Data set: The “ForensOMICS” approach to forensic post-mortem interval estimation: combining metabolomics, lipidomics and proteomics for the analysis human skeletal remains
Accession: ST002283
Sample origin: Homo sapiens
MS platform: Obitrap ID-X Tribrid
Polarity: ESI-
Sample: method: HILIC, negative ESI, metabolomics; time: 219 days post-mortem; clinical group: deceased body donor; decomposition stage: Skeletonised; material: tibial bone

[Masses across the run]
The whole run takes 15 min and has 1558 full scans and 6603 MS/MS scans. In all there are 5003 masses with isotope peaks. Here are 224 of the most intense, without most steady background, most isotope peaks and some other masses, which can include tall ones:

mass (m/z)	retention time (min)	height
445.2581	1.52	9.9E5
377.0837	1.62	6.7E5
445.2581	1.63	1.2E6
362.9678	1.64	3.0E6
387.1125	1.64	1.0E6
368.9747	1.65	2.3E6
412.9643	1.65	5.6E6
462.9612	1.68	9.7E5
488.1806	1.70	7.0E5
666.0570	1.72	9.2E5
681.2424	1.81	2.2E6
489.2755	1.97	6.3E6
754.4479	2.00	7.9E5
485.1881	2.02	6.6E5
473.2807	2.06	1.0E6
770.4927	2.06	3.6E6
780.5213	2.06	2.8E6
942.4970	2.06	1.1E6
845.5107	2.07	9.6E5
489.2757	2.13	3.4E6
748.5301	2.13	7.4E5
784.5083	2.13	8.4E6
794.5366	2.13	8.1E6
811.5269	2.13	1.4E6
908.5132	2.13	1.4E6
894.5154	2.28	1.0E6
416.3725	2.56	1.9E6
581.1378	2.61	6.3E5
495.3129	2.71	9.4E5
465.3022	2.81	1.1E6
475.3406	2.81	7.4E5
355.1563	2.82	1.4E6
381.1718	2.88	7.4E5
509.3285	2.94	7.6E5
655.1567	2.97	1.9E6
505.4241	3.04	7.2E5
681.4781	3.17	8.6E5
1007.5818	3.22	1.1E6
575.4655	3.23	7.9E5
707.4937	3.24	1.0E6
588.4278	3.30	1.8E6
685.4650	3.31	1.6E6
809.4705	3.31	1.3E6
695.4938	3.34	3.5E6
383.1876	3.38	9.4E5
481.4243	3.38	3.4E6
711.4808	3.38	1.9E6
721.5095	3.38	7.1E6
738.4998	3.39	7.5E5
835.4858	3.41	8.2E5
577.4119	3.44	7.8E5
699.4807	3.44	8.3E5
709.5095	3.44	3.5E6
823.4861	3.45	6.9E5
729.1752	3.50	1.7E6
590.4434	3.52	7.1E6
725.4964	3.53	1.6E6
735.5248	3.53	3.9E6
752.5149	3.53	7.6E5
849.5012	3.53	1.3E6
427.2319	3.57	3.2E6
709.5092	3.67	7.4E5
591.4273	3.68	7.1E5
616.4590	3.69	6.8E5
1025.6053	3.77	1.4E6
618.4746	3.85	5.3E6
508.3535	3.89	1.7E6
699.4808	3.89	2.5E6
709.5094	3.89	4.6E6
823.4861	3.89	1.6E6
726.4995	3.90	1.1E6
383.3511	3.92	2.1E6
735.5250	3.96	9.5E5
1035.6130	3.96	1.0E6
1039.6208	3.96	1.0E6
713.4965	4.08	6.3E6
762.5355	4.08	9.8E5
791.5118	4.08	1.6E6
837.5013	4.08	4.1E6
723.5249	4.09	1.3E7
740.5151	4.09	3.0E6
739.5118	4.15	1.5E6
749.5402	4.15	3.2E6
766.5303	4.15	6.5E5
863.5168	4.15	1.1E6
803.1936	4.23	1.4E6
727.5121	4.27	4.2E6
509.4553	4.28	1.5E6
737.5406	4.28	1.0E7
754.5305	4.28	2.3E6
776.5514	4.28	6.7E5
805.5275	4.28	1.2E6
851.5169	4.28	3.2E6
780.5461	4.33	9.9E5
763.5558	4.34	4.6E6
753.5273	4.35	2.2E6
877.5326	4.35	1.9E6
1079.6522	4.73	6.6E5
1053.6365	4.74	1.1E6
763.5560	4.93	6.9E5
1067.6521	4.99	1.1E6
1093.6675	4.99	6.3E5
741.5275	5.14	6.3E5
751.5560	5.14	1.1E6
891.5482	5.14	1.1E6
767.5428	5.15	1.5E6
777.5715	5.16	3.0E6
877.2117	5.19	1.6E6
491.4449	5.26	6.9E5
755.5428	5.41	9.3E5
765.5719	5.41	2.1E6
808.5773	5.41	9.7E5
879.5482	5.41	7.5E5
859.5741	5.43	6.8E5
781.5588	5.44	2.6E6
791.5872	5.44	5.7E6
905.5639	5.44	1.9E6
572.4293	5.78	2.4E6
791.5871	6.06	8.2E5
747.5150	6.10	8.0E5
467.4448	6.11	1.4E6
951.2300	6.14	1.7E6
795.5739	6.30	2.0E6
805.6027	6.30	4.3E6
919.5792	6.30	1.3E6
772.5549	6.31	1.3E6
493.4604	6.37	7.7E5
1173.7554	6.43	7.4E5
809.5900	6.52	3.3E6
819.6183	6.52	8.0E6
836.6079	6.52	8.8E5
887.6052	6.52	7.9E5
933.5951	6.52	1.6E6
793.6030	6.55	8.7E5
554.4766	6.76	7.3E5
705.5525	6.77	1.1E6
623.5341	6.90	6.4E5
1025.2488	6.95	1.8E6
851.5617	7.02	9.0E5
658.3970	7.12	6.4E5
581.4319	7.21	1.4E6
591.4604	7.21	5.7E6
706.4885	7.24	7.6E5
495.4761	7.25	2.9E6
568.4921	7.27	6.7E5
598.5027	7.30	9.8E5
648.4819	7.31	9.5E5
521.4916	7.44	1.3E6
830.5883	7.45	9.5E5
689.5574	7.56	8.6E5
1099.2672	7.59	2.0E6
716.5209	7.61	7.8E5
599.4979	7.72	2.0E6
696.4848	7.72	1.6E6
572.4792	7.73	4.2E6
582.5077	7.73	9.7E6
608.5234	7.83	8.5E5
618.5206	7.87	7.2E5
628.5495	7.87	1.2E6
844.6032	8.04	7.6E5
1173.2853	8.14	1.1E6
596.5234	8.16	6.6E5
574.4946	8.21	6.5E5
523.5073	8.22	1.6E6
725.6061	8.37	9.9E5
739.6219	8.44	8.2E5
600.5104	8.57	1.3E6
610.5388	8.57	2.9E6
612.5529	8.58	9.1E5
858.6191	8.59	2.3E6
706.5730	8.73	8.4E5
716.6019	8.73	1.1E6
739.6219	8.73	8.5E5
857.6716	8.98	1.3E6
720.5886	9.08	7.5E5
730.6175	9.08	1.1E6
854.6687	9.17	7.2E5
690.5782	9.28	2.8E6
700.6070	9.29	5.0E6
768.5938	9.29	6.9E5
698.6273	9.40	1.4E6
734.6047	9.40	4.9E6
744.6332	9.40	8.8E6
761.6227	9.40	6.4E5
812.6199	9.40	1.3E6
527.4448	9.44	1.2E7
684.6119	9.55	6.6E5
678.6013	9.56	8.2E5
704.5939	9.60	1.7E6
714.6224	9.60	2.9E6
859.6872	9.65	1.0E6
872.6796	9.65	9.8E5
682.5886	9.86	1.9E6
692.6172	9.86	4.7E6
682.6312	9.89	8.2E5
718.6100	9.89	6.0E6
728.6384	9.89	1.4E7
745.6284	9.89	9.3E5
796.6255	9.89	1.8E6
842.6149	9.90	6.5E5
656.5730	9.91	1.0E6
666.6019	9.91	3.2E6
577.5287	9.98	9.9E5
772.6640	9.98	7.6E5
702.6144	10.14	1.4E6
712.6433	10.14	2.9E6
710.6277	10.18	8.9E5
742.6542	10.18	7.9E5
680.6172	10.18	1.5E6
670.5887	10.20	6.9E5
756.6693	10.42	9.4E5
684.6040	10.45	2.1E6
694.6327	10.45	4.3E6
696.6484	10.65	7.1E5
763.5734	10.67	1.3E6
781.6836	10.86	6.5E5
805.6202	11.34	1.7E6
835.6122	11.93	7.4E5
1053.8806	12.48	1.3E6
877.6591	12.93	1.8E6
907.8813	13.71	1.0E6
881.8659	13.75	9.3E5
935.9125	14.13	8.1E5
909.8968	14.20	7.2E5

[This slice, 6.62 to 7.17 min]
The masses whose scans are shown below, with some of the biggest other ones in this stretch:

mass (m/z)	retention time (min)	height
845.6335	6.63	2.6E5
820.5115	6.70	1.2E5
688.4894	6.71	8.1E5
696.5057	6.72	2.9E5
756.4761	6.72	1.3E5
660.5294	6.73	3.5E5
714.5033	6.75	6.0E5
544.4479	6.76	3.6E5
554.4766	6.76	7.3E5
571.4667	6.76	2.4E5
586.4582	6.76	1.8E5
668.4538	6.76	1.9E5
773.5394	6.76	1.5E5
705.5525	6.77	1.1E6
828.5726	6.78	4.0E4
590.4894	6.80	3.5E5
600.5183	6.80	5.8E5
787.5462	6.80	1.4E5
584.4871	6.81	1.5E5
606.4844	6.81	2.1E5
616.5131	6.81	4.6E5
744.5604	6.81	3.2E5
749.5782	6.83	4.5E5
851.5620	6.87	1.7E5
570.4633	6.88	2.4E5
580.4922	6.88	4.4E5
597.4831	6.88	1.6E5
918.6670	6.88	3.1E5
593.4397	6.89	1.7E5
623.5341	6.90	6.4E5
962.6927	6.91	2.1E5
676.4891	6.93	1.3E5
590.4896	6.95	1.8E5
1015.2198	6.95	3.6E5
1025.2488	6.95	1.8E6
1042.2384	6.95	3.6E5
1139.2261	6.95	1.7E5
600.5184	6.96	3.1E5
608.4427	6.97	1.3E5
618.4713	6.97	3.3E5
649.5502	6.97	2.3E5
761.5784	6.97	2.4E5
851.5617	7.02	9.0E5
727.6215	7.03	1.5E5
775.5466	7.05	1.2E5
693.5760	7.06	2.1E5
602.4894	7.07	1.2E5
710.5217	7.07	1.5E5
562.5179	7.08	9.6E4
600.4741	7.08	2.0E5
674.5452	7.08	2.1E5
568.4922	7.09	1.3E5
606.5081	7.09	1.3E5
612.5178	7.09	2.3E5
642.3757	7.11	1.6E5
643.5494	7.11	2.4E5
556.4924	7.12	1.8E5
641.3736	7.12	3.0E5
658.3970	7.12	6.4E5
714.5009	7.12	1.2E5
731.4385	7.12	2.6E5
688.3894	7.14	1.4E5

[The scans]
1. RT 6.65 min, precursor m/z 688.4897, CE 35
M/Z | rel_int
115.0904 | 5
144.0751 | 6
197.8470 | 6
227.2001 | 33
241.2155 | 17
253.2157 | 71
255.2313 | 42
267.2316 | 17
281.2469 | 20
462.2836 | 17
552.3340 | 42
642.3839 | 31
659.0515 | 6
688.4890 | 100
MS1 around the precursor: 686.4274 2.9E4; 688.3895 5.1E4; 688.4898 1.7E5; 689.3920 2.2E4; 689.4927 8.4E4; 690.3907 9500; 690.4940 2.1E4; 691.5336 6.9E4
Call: C37H71NO8P-; most likely C37H72NO8P as [M-H]-. No structure assigned. (p = 0.95). Class: Glycerophospholipids.
Annotated peaks: 227.2001 C14H27O2- | 241.2155 C15H29O2- | 253.2157 C16H29O2- | 255.2313 C16H31O2- | 267.2316 C17H31O2- | 281.2469 C18H33O2- | 688.4890 precursor

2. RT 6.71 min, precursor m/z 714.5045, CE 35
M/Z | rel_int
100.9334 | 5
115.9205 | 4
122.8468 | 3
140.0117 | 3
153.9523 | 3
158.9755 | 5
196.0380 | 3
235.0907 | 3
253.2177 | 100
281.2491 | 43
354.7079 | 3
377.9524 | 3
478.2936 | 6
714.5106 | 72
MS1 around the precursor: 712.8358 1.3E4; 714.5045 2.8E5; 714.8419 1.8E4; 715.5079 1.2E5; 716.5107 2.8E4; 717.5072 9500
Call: [M-H]- of PE 16:1_18:1, C39H74NO8P (rule-based lipid annotation).
Annotated peaks: 253.2177 C16H29O2- | 281.2491 C18H33O2- | 478.2936 C23H45NO7P- | 714.5106 precursor

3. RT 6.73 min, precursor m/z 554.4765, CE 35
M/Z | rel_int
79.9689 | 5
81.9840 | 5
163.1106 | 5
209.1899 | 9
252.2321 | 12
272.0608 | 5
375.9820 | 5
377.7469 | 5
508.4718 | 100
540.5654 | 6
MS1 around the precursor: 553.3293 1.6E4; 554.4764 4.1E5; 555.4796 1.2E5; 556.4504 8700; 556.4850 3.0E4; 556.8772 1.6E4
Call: Composition C33H64NO5-; not identified further. (p = 1.00). Class: Sphingolipids.
Annotated peaks: 209.1899 C14H25O- | 252.2321 C16H30NO- | 508.4718 C32H62NO3-

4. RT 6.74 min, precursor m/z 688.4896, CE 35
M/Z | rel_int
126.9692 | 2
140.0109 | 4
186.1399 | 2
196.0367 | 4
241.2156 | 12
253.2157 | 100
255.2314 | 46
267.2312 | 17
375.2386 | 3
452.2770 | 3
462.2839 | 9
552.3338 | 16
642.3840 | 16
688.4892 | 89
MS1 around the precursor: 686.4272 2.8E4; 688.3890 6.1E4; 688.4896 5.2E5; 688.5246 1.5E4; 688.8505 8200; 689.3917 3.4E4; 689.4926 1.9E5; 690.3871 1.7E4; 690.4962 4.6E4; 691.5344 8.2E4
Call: Lipid: PE 16:0_16:1 (C37H72NO8P, [M-H]-).
Annotated peaks: 140.0109 C2H7NO4P- | 241.2156 C15H29O2- | 253.2157 C16H29O2- | 255.2314 C16H31O2- | 267.2312 C17H31O2- | 688.4892 precursor

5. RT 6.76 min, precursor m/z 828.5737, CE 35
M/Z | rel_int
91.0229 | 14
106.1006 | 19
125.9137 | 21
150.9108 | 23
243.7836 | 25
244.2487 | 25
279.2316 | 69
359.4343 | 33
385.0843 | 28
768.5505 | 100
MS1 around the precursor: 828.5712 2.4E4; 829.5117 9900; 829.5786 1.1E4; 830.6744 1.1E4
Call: Ion formula probably C45H83NO10P-.

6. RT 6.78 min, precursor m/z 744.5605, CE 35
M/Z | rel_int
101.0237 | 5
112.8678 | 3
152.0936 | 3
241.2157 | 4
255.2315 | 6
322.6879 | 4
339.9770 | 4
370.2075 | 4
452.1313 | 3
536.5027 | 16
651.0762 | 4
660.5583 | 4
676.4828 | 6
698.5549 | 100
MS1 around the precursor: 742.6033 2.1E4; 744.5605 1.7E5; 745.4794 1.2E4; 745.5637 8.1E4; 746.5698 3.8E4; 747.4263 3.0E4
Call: Composition C41H78NO10-; not identified further. (p = 0.99). Class: Sphingolipids.
Annotated peaks: 101.0237 C4H5O3- | 255.2315 C16H31O2- | 370.2075 C15H32NO9- | 536.5027 C34H66NO3- | 698.5549 C40H76NO8-

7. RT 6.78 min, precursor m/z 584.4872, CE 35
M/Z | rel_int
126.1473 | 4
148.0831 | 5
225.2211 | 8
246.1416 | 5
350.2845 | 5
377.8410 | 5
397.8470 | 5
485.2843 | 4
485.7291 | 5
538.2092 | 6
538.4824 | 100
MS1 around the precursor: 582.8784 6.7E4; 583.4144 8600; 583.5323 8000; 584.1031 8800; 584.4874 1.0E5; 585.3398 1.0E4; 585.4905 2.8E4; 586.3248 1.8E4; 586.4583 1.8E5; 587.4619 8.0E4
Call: Composition C34H66NO6-; not identified further. (p = 0.94).
Annotated peaks: 225.2211 C15H29O- | 538.4824 C33H64NO4-

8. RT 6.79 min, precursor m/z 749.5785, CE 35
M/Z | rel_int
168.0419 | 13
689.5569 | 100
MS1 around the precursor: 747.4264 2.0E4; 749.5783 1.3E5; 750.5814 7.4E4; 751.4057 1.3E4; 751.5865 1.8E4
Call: [M+HCOO]- of SM 34:0;O2, C39H81N2O6P (rule-based lipid annotation).
Annotated peaks: 168.0419 C4H11NO4P- | 689.5569 C38H78N2O6P-

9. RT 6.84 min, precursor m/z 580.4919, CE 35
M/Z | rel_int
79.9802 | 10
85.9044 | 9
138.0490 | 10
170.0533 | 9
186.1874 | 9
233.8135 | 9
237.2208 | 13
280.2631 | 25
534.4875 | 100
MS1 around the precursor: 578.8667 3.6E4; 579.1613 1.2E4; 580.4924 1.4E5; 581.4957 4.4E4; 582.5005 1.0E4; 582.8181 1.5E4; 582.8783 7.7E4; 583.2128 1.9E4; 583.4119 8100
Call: Composition C35H66NO5-; not identified further. (p = 0.99).
Annotated peaks: 186.1874 C11H24NO- | 237.2208 C16H29O- | 280.2631 C18H34NO- | 534.4875 C34H64NO3-

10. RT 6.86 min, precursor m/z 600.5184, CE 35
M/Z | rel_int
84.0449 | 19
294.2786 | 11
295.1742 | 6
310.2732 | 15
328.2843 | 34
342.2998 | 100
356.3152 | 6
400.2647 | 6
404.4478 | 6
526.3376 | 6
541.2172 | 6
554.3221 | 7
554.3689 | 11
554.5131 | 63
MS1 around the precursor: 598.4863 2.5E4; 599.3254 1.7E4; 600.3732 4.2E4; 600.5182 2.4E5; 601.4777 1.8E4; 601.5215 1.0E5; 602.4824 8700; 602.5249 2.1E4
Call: Composition C35H70NO6-; not identified further. (p = 1.00). Class: Sphingolipids.
Annotated peaks: 84.0449 C4H6NO- | 294.2786 C19H36NO- | 310.2732 C19H36NO2- | 328.2843 C19H38NO3- | 342.2998 C20H40NO3- | 356.3152 C21H42NO3- | 554.5131 C34H68NO4-

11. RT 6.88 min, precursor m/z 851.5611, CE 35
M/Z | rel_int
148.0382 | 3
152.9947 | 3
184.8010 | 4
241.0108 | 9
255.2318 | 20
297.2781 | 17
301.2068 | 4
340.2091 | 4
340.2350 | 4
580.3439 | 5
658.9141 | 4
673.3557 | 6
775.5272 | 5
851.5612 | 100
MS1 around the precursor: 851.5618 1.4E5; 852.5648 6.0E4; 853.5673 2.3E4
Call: PI 16:0_19:0, C44H85O13P, [M-H]-; phosphatidylinositol by its class-specific fragments.
Annotated peaks: 152.9947 C3H6O5P- | 241.0108 C6H10O8P- | 255.2318 C16H31O2- | 297.2781 C19H37O2- | 775.5272 C38H80O13P- | 851.5612 precursor

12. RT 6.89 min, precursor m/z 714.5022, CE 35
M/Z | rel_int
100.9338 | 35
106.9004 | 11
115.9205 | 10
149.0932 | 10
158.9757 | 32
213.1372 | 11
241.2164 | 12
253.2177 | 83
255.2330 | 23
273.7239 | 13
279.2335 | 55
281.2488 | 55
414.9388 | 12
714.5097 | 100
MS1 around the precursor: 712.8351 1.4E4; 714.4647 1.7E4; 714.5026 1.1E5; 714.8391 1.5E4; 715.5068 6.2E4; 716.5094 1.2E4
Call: C39H73NO8P-; most likely C39H74NO8P as [M-H]-. No structure assigned. (p = 0.97). Class: Glycerophospholipids.
Annotated peaks: 241.2164 C15H29O2- | 253.2177 C16H29O2- | 255.2330 C16H31O2- | 279.2335 C18H31O2- | 281.2488 C18H33O2- | 714.5097 precursor

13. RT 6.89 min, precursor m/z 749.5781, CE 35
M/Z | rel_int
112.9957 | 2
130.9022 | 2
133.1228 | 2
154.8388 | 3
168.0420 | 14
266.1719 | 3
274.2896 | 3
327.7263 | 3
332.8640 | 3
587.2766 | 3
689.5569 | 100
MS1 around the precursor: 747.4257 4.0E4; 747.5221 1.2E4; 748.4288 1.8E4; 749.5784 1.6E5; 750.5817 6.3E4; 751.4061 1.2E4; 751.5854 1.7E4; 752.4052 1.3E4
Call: Level 3: SM 34:0;O2 | C39H81N2O6P | [M+HCOO]-.
Annotated peaks: 168.0420 C4H11NO4P- | 689.5569 C38H78N2O6P-

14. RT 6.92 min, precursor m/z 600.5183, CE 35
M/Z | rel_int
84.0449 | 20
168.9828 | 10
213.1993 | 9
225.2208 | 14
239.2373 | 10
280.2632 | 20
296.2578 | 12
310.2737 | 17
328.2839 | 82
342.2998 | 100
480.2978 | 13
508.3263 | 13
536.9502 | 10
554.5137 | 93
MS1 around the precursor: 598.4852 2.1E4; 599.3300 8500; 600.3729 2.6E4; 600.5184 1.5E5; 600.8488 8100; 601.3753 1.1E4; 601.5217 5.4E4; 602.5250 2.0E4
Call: Composition C35H70NO6-; not identified further. (p = 1.00). Class: Sphingolipids.
Annotated peaks: 84.0449 C4H6NO- | 225.2208 C15H29O- | 239.2373 C16H31O- | 280.2632 C18H34NO- | 296.2578 C18H34NO2- | 310.2737 C19H36NO2- | 328.2839 C19H38NO3- | 342.2998 C20H40NO3- | 554.5137 C34H68NO4-

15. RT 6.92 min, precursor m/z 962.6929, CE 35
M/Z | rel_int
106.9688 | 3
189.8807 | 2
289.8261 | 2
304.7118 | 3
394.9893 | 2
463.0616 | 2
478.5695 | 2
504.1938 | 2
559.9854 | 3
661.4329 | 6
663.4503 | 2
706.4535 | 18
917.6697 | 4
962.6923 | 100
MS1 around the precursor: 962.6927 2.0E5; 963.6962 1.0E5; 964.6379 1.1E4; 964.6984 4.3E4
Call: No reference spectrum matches. Formula: undetermined. Mass differences fit CH3NO to 917.6697.

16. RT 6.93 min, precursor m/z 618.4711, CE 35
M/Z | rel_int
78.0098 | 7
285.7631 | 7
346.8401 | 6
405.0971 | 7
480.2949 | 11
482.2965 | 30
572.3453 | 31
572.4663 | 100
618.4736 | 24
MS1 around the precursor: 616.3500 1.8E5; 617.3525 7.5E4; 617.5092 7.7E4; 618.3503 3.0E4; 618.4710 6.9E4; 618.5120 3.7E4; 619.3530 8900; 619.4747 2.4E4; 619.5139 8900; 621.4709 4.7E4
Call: Composition C37H64NO6-; not identified further. (p = 0.96).
Annotated peaks: 572.4663 C36H62NO4- | 618.4736 precursor

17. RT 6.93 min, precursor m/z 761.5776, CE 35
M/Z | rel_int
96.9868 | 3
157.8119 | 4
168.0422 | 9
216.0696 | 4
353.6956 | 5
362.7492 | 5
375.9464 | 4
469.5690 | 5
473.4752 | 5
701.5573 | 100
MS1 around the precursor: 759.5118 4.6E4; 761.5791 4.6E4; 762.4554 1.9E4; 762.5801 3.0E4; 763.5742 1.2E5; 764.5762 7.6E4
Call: sphingomyelin; SM 35:1;O2; C40H81N2O6P; [M+HCOO]-.
Annotated peaks: 168.0422 C4H11NO4P- | 473.4752 C33H61O- | 701.5573 C39H78N2O6P-

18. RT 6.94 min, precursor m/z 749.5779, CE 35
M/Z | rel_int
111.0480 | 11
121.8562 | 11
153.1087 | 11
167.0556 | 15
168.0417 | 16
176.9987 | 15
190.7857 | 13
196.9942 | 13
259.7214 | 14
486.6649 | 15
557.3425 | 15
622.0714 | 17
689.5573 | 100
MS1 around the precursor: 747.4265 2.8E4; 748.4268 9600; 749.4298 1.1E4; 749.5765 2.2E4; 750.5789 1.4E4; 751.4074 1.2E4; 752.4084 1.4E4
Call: sphingomyelin; SM 34:0;O2; C39H81N2O6P; [M+HCOO]-.
Annotated peaks: 168.0417 C4H11NO4P- | 196.9942 C3H6N2O6P- | 689.5573 C38H78N2O6P-

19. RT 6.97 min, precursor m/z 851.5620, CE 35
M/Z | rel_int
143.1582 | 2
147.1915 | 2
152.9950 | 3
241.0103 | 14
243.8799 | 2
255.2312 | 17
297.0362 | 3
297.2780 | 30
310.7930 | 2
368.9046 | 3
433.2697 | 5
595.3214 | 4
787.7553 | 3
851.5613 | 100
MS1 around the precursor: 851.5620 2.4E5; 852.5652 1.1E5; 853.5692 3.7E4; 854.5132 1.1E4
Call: The fragments point to phosphatidylinositol: PI 16:0_19:0, C44H85O13P, [M-H]-.
Annotated peaks: 152.9950 C3H6O5P- | 241.0103 C6H10O8P- | 255.2312 C16H31O2- | 297.2780 C19H37O2- | 595.3214 C28H52O11P- | 851.5613 precursor

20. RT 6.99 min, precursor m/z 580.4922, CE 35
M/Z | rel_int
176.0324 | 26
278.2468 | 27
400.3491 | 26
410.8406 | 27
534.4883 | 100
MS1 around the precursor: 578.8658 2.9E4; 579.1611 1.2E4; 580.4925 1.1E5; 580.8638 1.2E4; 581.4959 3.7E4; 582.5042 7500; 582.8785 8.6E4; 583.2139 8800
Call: Composition C35H66NO5-; not identified further. (p = 0.93).
Annotated peaks: 278.2468 C18H32NO- | 534.4883 C34H64NO3-

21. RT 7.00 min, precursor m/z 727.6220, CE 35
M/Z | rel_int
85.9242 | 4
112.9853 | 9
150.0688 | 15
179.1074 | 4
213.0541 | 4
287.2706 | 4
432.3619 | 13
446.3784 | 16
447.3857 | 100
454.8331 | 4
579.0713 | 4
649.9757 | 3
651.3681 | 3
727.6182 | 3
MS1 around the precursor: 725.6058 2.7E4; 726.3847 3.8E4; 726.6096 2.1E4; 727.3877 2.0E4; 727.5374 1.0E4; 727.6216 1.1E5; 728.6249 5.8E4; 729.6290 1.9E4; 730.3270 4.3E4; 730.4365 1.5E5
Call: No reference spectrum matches. Candidate ion formulas, none certain: C47H83O5-, score 0.69. Assuming C47H83O5-: assigned ions: 447.3857 C29H51O3-, 179.1074 C11H15O2-.

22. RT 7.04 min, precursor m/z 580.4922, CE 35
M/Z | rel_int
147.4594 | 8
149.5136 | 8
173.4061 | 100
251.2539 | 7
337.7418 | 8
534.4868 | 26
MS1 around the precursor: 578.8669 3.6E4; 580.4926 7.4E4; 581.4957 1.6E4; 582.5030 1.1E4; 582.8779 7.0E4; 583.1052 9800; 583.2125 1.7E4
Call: Ion formula probably C35H66NO5-. Some main peaks are unassigned, so the spectrum may be mixed.

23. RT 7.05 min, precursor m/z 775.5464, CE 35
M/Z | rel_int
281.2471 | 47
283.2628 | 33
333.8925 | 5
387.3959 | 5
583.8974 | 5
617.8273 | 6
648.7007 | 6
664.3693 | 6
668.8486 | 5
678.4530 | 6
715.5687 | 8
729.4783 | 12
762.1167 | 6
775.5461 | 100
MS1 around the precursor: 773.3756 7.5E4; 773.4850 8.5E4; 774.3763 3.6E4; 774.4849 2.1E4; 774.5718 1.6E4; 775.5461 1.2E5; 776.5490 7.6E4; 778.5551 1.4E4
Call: C42H80O10P-; most likely C42H81O10P as [M-H]-. No structure assigned. (p = 1.00). Class: Glycerophospholipids.
Annotated peaks: 281.2471 C18H33O2- | 283.2628 C18H35O2- | 387.3959 C28H51- | 775.5461 precursor

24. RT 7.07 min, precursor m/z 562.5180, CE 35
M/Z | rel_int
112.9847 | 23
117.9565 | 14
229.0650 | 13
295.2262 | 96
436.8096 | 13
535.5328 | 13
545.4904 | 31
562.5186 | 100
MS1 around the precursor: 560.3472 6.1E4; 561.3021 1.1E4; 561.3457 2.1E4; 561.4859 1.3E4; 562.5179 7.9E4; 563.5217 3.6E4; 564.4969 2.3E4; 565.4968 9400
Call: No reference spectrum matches. Candidate ion formulas, none certain: C36H68NO3-, score 0.82. Top candidate: [M-H]- of C36H69NO3. Assuming C36H68NO3-: assigned ions: 545.4904 C36H65O3-, 295.2262 C18H31O3-. Mass differences fit NH3 to 545.4904.

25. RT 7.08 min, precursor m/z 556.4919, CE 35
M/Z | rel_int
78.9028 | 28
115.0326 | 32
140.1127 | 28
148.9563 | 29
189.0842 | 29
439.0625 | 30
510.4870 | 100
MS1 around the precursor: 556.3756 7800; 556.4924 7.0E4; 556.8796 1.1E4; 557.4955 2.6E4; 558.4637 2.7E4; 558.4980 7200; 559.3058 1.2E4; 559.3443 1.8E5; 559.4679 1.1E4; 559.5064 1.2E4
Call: Ion formula probably C33H66NO5-. Some main peaks are unassigned, so the spectrum may be mixed.

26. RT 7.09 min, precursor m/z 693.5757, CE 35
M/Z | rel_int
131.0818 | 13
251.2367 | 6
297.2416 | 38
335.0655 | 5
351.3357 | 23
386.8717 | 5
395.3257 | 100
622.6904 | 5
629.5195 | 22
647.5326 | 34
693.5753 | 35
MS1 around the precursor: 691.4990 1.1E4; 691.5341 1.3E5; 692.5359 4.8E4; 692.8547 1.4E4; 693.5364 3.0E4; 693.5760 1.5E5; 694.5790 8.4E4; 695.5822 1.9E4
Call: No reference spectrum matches. Candidate ion formulas, none certain: C41H77N2O6-, score 0.12. Mass differences fit C2H6O to 647.5326.

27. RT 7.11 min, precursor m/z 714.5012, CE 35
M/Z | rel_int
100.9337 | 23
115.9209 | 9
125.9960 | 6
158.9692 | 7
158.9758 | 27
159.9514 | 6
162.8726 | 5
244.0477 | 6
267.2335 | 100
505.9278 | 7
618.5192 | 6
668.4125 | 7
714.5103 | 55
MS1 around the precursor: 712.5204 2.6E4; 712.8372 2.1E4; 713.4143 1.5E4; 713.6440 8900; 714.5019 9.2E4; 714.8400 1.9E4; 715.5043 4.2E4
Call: C39H73NO8P-; most likely C39H74NO8P as [M-H]-. No structure assigned. (p = 0.91). Class: Glycerophospholipids. A better scan would help confirm this.
Annotated peaks: 125.9960 CH5NO4P- | 158.9692 CH4O7P- | 267.2335 C17H31O2- | 714.5103 precursor

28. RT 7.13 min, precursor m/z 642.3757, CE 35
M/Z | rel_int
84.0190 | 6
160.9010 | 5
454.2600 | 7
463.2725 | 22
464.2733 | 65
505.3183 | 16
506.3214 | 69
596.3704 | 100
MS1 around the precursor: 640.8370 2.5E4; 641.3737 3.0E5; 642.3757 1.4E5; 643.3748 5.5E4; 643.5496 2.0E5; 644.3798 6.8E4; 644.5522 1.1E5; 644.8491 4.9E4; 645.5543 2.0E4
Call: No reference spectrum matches. Candidate ion formulas, none certain: C35H52N3O8-, score 0.25. Mass differences fit CH2O2 to 596.3704.

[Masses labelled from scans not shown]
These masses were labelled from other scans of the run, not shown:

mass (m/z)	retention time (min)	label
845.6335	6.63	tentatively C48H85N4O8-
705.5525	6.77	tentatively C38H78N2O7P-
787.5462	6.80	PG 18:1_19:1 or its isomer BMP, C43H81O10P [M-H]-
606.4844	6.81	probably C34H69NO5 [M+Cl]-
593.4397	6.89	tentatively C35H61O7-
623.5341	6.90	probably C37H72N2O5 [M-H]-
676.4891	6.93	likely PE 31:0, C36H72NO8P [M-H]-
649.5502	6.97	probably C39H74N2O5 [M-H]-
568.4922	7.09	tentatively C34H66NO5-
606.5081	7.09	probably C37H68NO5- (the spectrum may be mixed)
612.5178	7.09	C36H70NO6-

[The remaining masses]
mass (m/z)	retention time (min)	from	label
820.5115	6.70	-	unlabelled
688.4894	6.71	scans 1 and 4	PE 16:0_16:1, C37H72NO8P [M-H]-
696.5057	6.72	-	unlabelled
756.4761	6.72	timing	probably [M-H+HCOONa]- of the molecule that gives 688.4894 (PE 16:0_16:1)
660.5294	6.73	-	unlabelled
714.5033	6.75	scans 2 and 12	PE 16:1_18:1, C39H74NO8P [M-H]-
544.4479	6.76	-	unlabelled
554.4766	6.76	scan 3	C33H64NO5-
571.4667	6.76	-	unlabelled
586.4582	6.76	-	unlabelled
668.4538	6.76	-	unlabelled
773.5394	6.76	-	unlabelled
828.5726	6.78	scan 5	tentatively C45H83NO10P-
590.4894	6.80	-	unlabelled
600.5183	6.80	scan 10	C35H70NO6-
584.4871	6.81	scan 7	C34H66NO6-
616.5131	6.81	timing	probably [M+HCOO]- of the molecule that gives 606.4844 (C34H69NO5)
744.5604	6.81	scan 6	C41H78NO10-
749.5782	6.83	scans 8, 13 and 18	SM 34:0;O2, C39H81N2O6P [M+HCOO]-
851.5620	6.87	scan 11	PI 16:0_19:0, C44H85O13P [M-H]-
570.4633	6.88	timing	probably [M+Cl]- of the molecule that gives 580.4922 (C34H65NO3)
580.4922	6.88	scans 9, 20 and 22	C35H66NO5-, which with 570.4633 and 597.4831 fits [M+HCOO]- of C34H65NO3
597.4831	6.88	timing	probably [M+NO3]- of the molecule that gives 580.4922 (C34H65NO3)
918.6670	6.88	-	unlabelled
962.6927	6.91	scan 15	unlabelled
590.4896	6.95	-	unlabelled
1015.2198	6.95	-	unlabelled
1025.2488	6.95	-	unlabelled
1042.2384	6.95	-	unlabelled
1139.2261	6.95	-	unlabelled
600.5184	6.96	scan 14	C35H70NO6-
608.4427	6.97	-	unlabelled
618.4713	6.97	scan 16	C37H64NO6-
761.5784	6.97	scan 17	SM 35:1;O2, C40H81N2O6P [M+HCOO]-
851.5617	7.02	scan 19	PI 16:0_19:0, C44H85O13P [M-H]-
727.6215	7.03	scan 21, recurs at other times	unlabelled (perhaps background, or a peak's tail)
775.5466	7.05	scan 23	probably C42H81O10P [M-H]-
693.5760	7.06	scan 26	unlabelled
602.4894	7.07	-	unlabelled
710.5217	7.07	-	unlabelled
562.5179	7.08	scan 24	unlabelled
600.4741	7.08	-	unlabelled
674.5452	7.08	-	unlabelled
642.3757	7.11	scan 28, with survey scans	probably an isotope peak of 641.3736
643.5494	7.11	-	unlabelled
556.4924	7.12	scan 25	tentatively C33H66NO5- (the spectrum may be mixed)
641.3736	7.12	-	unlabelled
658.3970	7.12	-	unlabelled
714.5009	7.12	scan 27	probably C39H74NO8P [M-H]-
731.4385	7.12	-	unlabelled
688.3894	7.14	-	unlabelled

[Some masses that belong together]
- At 6.71 min, 2 masses probably come from one molecule, PE 16:0_16:1 (C37H72NO8P): 688.4894 [M-H]- and 756.4761 [M-H+HCOONa]-.
- At 6.81 min, 2 masses probably come from one molecule, C34H69NO5: 606.4844 [M+Cl]- and 616.5131 [M+HCOO]-.
- At 6.88 min, 3 masses probably come from one molecule, C34H65NO3: 580.4922 [M+HCOO]-, 570.4633 [M+Cl]- and 597.4831 [M+NO3]-.